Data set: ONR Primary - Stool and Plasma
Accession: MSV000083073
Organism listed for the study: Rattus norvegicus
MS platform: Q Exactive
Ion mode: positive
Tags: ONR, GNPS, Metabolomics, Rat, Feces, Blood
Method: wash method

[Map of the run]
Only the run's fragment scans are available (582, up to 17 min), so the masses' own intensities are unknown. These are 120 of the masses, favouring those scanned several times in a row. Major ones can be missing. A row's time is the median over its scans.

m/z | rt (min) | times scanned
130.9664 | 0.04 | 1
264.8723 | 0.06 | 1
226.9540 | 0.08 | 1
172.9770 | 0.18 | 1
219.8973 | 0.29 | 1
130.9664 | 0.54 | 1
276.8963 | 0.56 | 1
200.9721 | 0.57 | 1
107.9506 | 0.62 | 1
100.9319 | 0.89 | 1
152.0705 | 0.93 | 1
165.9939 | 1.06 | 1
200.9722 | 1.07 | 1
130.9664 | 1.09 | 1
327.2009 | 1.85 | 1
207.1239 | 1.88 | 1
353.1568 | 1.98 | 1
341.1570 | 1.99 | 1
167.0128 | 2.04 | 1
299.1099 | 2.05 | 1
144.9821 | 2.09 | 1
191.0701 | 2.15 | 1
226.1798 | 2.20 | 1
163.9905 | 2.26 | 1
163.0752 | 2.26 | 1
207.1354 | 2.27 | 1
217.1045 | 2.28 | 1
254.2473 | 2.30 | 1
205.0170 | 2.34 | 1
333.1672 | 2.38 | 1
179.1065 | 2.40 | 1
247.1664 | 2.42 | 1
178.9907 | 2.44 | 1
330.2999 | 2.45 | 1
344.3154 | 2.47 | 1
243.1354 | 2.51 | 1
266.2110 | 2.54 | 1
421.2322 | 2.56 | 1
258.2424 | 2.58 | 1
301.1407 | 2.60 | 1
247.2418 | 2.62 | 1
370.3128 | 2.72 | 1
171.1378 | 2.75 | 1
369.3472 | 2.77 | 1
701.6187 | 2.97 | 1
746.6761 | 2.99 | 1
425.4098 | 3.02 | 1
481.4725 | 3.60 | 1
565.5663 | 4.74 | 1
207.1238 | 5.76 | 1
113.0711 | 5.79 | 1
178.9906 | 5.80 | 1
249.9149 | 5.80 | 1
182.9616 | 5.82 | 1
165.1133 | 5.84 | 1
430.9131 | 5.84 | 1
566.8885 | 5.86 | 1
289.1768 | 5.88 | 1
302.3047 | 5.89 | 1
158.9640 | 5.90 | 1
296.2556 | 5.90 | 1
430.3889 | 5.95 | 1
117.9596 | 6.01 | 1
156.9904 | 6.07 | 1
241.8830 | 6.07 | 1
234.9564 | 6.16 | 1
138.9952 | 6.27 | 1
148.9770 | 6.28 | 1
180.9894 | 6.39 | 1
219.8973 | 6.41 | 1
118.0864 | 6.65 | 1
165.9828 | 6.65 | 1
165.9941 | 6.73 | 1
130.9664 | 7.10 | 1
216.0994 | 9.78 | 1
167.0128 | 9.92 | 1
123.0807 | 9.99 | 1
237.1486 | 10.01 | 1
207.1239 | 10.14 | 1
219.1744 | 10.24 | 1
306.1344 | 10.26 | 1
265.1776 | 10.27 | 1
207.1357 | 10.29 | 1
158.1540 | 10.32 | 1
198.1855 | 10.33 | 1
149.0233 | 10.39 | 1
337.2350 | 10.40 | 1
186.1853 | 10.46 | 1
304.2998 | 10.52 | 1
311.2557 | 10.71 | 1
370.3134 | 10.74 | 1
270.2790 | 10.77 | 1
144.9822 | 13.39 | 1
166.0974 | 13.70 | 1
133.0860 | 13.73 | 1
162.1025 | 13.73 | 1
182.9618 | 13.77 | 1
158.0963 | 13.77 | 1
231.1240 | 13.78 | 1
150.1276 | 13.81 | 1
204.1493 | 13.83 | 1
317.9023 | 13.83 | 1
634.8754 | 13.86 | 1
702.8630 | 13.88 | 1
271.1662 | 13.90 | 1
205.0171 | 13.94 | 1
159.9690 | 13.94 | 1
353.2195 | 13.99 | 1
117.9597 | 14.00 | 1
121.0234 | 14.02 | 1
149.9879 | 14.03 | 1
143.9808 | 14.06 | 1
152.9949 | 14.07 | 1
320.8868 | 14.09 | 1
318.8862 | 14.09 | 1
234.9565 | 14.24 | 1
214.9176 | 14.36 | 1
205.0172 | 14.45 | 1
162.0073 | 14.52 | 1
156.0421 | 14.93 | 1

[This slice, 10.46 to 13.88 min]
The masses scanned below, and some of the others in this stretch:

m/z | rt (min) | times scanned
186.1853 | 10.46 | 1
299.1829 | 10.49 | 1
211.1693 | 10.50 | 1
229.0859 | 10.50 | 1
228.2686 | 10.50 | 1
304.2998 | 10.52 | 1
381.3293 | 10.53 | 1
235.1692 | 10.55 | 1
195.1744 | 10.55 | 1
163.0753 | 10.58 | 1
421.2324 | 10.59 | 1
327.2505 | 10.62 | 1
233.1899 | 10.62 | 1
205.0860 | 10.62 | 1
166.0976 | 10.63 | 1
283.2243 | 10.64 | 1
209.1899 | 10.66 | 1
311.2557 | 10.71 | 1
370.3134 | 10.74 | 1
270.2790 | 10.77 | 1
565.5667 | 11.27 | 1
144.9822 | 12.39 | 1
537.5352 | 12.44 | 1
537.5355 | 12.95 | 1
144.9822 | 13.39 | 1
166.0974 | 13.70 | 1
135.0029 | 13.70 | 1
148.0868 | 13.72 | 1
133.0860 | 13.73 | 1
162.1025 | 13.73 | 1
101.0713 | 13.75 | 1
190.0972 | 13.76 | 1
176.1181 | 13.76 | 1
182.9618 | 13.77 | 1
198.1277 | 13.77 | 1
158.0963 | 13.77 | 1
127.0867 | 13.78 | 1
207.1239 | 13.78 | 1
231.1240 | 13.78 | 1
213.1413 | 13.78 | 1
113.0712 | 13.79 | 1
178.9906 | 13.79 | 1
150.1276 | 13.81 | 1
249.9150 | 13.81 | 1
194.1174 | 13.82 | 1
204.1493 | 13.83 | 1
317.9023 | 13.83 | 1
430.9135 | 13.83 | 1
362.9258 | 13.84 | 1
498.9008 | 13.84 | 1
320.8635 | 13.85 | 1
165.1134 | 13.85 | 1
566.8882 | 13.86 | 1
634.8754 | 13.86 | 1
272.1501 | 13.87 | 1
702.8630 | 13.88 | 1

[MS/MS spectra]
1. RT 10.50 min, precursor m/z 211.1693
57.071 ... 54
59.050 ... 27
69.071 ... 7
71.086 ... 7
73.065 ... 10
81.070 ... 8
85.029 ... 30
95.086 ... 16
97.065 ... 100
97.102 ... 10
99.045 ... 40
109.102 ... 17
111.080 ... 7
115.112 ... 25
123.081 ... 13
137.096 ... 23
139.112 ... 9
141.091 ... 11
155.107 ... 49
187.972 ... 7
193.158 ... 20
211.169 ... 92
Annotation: Likely formula C13H22O2 ([M+H]+, ion C13H23O2+). Estimated probability 0.86. Likely class: Organooxygen compounds.
Peaks:
  m/z 57.071 C4H9+
  m/z 59.050 C3H7O+
  m/z 69.071 C5H9+
  m/z 71.086 C5H11+
  m/z 73.065 C4H9O+
  m/z 81.070 C6H9+
  m/z 85.029 C4H5O2+
  m/z 95.086 C7H11+
  m/z 97.065 C6H9O+
  m/z 97.102 C7H13+
  m/z 99.045 C5H7O2+
  m/z 109.102 C8H13+
  m/z 111.080 C7H11O+
  m/z 115.112 C7H15O+ (C6H8O lost)
  m/z 123.081 C8H11O+ (C5H12O lost)
  m/z 137.096 C9H13O+ (C4H10O lost)
  m/z 139.112 C9H15O+ (C4H8O lost)
  m/z 141.091 C8H13O2+ (C5H10 lost)
  m/z 155.107 C9H15O2+ (C4H8 lost)
  m/z 193.158 C13H21O+ (H2O lost)
  m/z 211.169 precursor

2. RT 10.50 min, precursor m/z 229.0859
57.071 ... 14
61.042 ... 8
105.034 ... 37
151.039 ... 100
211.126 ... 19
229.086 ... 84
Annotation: Tentatively oxybenzone, COc1ccc(C(=O)c2ccccc2)c(O)c1 or a related isomer (C14H12O3, [M+H]+). Estimated probability 0.53.
Chance of each structure for C14H12O3 [M+H]+:
  49% oxybenzone, COc1ccc(C(=O)c2ccccc2)c(O)c1
  6% (2-hydroxy-5-methoxyphenyl)-phenylmethanone, COc1ccc(O)c(C(=O)c2ccccc2)c1
  4% (4-hydroxy-3-methoxyphenyl)-phenylmethanone, COc1cc(C(=O)c2ccccc2)ccc1O
  41% none of these
Peaks:
  m/z 105.034 C7H5O+
  m/z 151.039 C8H7O3+ (C6H6 lost)
  m/z 229.086 precursor

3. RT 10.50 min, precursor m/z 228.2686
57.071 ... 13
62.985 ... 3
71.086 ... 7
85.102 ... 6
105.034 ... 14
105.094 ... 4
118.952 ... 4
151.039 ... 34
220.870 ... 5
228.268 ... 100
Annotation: Ion formula C15H34N+; adduct and structure open.

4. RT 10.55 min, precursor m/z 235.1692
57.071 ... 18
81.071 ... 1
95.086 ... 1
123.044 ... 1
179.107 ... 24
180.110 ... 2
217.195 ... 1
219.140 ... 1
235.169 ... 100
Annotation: Tentatively 3,5-Ditert-butyl-4-hydroxybenzaldehyde, CC(C)(C)c1cc(C=O)cc(C(C)(C)C)c1O or a related isomer (C15H22O2, [M+H]+). Estimated probability 0.59.
Chance of each structure for C15H22O2 [M+H]+:
  45% 3,5-Ditert-butyl-4-hydroxybenzaldehyde, CC(C)(C)c1cc(C=O)cc(C(C)(C)C)c1O
  6% 3,5-Di-tert-butylsalicylaldehyde, CC(C)(C)c1cc(C=O)c(O)c(C(C)(C)C)c1
  49% none of these
Peaks:
  m/z 57.071 C4H9+
  m/z 123.044 C7H7O2+
  m/z 179.107 C11H15O2+ (C4H8 lost)
  m/z 235.169 precursor

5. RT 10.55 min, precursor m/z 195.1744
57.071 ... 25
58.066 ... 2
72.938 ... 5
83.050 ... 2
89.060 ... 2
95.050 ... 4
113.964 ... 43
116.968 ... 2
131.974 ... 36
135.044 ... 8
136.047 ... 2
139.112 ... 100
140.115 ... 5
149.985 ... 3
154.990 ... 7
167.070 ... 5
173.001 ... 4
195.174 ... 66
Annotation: Likely formula C13H22O ([M+H]+, ion C13H23O+). A better scan would help confirm this. Estimated probability 0.75.
Peaks:
  m/z 57.071 C4H9+
  m/z 95.050 C6H7O+
  m/z 139.112 C9H15O+ (C4H8 lost)
  m/z 195.174 precursor

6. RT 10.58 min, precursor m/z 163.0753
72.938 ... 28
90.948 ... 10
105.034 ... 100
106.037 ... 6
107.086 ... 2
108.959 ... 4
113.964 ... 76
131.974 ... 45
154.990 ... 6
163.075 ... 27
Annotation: Ion formula C10H11O2+; adduct and structure open. Much of the strong signal is not assigned to this ion.

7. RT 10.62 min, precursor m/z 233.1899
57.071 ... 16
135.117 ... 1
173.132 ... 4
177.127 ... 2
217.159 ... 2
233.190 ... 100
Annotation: Likely formula C16H24O ([M+H]+, ion C16H25O+). Estimated probability 0.95.
Chance of each structure for C16H24O [M+H]+:
  13% 1-(3,5-ditert-butylphenyl)ethanone, CC(=O)c1cc(C(C)(C)C)cc(C(C)(C)C)c1
  87% none of these
Peaks:
  m/z 57.071 C4H9+
  m/z 135.117 C10H15+ (C6H10O lost)
  m/z 173.132 C13H17+ (C3H8O lost)
  m/z 177.127 C12H17O+ (C4H8 lost)
  m/z 217.159 C15H21O+ (CH4 lost)
  m/z 233.190 precursor

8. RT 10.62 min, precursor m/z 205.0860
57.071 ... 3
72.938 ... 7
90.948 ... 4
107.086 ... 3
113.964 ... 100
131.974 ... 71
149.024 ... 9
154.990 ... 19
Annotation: Ion formula C12H13O3+; adduct and structure open. A better scan would help confirm this. Much of the strong signal is not assigned to this ion.

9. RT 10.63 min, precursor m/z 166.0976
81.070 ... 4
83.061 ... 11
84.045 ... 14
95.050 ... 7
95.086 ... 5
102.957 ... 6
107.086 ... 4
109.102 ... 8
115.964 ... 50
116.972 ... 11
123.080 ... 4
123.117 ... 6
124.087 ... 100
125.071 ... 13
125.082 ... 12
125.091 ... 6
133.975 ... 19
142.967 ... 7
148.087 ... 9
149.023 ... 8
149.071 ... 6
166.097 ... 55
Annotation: Ion formula C8H12N3O+; adduct and structure open. A better scan would help confirm this. Estimated probability 0.98.
Peaks:
  m/z 81.070 C6H9+ (C2H3N3O lost)
  m/z 83.061 C4H7N2+ (C4H5NO lost)
  m/z 84.045 C4H6NO+ (C4H6N2 lost)
  m/z 95.050 C6H7O+ (C2H5N3 lost)
  m/z 95.086 C7H11+ (CHN3O lost)
  m/z 124.087 C6H10N3+ (C2H2O lost)
  m/z 125.071 C6H9N2O+ (C2H3N lost)
  m/z 148.087 C8H10N3+ (H2O lost)
  m/z 149.071 C8H9N2O+ (NH3 lost)
  m/z 166.097 precursor

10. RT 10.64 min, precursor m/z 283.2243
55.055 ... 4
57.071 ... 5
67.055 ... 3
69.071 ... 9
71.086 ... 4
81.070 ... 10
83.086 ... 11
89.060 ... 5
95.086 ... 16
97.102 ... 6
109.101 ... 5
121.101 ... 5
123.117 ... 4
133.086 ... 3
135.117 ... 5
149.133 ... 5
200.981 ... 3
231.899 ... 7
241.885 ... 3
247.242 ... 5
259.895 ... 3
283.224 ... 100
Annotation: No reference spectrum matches. No formula scored well.

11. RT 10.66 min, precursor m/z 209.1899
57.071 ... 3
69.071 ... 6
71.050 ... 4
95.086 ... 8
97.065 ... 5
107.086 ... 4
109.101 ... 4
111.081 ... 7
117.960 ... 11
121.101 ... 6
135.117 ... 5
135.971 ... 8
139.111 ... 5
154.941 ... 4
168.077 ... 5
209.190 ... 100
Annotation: Ion formula probably C14H25O+. Estimated probability 0.89.
Peaks:
  m/z 57.071 C4H9+
  m/z 69.071 C5H9+
  m/z 71.050 C4H7O+
  m/z 95.086 C7H11+
  m/z 97.065 C6H9O+
  m/z 107.086 C8H11+
  m/z 109.101 C8H13+
  m/z 111.081 C7H11O+ (C7H14 lost)
  m/z 121.101 C9H13+ (C5H12O lost)
  m/z 135.117 C10H15+ (C4H10O lost)
  m/z 139.111 C9H15O+ (C5H10 lost)
  m/z 209.190 precursor

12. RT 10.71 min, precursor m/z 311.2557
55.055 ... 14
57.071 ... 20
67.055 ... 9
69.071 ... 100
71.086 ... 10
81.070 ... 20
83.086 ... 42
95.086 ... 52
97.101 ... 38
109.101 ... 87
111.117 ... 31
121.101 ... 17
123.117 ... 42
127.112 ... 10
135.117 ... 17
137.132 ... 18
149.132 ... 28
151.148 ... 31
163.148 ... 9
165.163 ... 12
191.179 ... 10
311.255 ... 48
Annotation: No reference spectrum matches. No formula scored well.

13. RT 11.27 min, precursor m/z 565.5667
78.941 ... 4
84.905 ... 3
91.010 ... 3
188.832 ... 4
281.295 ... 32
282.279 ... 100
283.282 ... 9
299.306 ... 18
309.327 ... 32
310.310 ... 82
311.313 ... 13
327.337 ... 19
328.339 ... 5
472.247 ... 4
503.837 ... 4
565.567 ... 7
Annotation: Tentatively N-[2-(hexadecanoylamino)ethyl]octadecanamide, CCCCCCCCCCCCCCCCCC(=O)NCCNC(=O)CCCCCCCCCCCCCCC or a related isomer (C36H72N2O2, [M+H]+). Estimated probability 0.52. Likely class: Fatty Acyls.
Chance of each structure for C36H72N2O2 [M+H]+:
  43% N-[2-(hexadecanoylamino)ethyl]octadecanamide, CCCCCCCCCCCCCCCCCC(=O)NCCNC(=O)CCCCCCCCCCCCCCC
  57% none of these
Peaks:
  m/z 281.295 C18H37N2+
  m/z 282.279 C18H36NO+
  m/z 299.306 C18H39N2O+
  m/z 309.327 C20H41N2+
  m/z 310.310 C20H40NO+
  m/z 327.337 C20H43N2O+
  m/z 565.567 precursor

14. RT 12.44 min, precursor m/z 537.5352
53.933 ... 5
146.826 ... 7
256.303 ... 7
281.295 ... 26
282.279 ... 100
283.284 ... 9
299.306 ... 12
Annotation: Tentatively N-[2-(hexadecanoylamino)ethyl]hexadecanamide, CCCCCCCCCCCCCCCC(=O)NCCNC(=O)CCCCCCCCCCCCCCC or a related isomer (C34H68N2O2, [M+H]+). Estimated probability 0.50. Likely class: Fatty Acyls.
Chance of each structure for C34H68N2O2 [M+H]+:
  39% N-[2-(hexadecanoylamino)ethyl]hexadecanamide, CCCCCCCCCCCCCCCC(=O)NCCNC(=O)CCCCCCCCCCCCCCC
  61% none of these
Peaks:
  m/z 281.295 C18H37N2+
  m/z 282.279 C18H36NO+
  m/z 299.306 C18H39N2O+

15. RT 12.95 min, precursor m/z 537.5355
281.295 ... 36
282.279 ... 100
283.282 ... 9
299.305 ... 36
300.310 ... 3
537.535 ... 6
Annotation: Tentatively N-[2-(hexadecanoylamino)ethyl]hexadecanamide, CCCCCCCCCCCCCCCC(=O)NCCNC(=O)CCCCCCCCCCCCCCC or a related isomer (C34H68N2O2, [M+H]+). Estimated probability 0.51. Likely class: Fatty Acyls.
Chance of each structure for C34H68N2O2 [M+H]+:
  40% N-[2-(hexadecanoylamino)ethyl]hexadecanamide, CCCCCCCCCCCCCCCC(=O)NCCNC(=O)CCCCCCCCCCCCCCC
  60% none of these
Peaks:
  m/z 281.295 C18H37N2+
  m/z 282.279 C18H36NO+
  m/z 299.305 C18H39N2O+
  m/z 537.535 precursor

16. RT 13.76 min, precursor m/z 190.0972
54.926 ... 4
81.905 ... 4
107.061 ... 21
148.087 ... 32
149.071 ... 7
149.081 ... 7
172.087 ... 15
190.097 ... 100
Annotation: Ion formula C10H12N3O+; adduct and structure open. Estimated probability 1.00.
Peaks:
  m/z 107.061 C6H7N2+ (C4H5NO lost)
  m/z 148.087 C8H10N3+ (C2H2O lost)
  m/z 149.071 C8H9N2O+ (C2H3N lost)
  m/z 172.087 C10H10N3+ (H2O lost)
  m/z 190.097 precursor

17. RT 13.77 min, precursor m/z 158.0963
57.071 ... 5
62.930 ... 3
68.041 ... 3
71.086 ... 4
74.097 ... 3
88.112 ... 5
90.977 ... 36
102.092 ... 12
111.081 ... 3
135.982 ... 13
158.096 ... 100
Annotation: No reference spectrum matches. No formula scored well.

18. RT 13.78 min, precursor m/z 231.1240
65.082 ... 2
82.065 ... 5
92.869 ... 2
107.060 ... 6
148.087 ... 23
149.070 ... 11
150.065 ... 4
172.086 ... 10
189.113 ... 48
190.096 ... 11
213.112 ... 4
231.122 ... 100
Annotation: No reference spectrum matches. Tentative formulas, best first: C12H15N4O+ 0.43. Losses from the precursor: C2H2O to 189.113.

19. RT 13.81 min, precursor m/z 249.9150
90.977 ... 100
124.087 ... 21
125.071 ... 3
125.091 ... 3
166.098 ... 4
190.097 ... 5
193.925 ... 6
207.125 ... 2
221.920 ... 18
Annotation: Reads as inorganic or metal-containing ion. Estimated probability 0.80.

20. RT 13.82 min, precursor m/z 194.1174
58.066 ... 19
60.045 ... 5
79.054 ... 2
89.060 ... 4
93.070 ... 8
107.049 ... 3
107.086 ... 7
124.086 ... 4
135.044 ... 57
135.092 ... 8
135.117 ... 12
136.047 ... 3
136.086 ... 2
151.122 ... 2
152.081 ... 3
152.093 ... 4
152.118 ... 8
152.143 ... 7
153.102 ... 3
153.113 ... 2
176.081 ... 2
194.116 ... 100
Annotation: Likely formula C11H15NO2 ([M+H]+, ion C11H16NO2+). Estimated probability 0.89.
Chance of each structure for C11H15NO2 [M+H]+:
  10% Butyl 4-aminobenzoate, CCCCOC(=O)c1ccc(N)cc1
  5% 1,3-Benzodioxolylbutanamine, CCC(N)Cc1ccc2c(c1)OCO2
  85% none of these
Peaks:
  m/z 58.066 C3H8N+
  m/z 60.045 C2H6NO+
  m/z 93.070 C7H9+
  m/z 107.049 C7H7O+ (C4H9NO lost)
  m/z 107.086 C8H11+ (C3H5NO2 lost)
  m/z 135.044 C8H7O2+ (C3H9N lost)
  m/z 135.117 C10H15+ (CHNO2 lost)
  m/z 194.116 precursor

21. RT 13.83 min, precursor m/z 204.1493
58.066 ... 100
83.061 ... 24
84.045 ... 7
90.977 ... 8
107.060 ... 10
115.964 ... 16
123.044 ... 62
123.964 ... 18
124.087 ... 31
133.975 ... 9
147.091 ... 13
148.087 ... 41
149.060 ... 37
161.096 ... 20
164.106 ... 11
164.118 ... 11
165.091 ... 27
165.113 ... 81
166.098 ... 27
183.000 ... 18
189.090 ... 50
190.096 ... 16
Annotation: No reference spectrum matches. No formula scored well. Losses from the precursor: C4H8 to 148.087.

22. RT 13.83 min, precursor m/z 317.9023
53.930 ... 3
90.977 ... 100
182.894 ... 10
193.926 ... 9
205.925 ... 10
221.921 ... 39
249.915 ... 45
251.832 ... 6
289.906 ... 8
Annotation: Reads as inorganic or metal-containing ion. Estimated probability 0.80.

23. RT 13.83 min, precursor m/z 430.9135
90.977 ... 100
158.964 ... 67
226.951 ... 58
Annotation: Reads as salt cluster ion. Estimated probability 0.84.

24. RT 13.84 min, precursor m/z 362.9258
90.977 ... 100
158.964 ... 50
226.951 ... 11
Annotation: Reads as salt cluster ion. Estimated probability 0.94.

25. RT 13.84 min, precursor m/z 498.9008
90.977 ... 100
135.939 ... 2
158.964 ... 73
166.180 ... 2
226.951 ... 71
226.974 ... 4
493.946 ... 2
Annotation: Reads as salt cluster ion. Estimated probability 0.96.

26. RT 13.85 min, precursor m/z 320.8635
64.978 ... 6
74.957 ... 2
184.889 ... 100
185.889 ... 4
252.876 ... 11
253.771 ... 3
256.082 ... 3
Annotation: Reads as inorganic or metal-containing ion. Estimated probability 0.80.

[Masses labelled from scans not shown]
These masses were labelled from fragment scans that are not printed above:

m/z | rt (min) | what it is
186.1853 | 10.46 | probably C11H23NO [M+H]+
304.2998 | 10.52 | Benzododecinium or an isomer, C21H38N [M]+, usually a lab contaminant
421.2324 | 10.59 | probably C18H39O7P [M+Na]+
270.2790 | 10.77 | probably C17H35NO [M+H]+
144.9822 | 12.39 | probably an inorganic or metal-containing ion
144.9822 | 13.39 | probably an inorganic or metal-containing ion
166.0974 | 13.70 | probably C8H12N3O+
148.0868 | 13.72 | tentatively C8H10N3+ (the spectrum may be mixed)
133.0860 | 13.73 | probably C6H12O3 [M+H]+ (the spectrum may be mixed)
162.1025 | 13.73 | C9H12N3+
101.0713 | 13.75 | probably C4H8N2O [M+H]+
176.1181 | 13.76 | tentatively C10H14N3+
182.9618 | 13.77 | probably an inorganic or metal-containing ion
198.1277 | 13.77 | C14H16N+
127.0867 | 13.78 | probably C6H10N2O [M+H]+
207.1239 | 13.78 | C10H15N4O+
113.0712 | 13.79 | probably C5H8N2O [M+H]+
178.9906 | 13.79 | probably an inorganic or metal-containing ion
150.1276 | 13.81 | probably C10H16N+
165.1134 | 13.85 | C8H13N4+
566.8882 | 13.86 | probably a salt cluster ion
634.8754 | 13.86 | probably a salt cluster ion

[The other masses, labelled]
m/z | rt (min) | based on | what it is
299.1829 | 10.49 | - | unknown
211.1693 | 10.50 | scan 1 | probably C13H22O2 [M+H]+
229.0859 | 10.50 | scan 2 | tentatively oxybenzone or an isomer, C14H12O3 [M+H]+
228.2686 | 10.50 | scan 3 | probably C15H34N+
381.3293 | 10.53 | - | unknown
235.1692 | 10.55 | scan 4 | tentatively 3,5-Ditert-butyl-4-hydroxybenzaldehyde or an isomer, C15H22O2 [M+H]+, usually a lab contaminant
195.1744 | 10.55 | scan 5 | probably C13H22O [M+H]+
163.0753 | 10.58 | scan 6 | probably C10H11O2+ (the spectrum may be mixed)
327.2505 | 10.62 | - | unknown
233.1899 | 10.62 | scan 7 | probably C16H24O [M+H]+
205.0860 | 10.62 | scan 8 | probably C12H13O3+ (the spectrum may be mixed)
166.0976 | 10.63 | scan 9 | probably C8H12N3O+
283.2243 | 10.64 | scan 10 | unknown
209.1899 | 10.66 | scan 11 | tentatively C14H25O+
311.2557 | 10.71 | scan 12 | unknown
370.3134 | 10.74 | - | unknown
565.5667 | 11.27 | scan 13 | tentatively N-[2-(hexadecanoylamino)ethyl]octadecanamide or an isomer, C36H72N2O2 [M+H]+, usually a lab contaminant
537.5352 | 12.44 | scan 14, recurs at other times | tentatively N-[2-(hexadecanoylamino)ethyl]hexadecanamide or an isomer, C34H68N2O2 [M+H]+, usually a lab contaminant (perhaps background, or a peak's tail)
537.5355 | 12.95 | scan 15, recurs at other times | tentatively N-[2-(hexadecanoylamino)ethyl]hexadecanamide or an isomer, C34H68N2O2 [M+H]+, usually a lab contaminant (perhaps background, or a peak's tail)
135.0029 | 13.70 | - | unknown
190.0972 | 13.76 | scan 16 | C10H12N3O+
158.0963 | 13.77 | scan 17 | unknown
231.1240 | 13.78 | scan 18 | unknown
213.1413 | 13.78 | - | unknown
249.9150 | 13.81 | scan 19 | probably an inorganic or metal-containing ion
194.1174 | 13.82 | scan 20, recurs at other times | probably C11H15NO2 [M+H]+ (perhaps background, or a peak's tail)
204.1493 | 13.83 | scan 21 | unknown
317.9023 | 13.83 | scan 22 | probably an inorganic or metal-containing ion
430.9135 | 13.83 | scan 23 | probably a salt cluster ion
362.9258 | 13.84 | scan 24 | probably a salt cluster ion
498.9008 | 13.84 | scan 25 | probably a salt cluster ion
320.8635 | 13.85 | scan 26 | probably an inorganic or metal-containing ion
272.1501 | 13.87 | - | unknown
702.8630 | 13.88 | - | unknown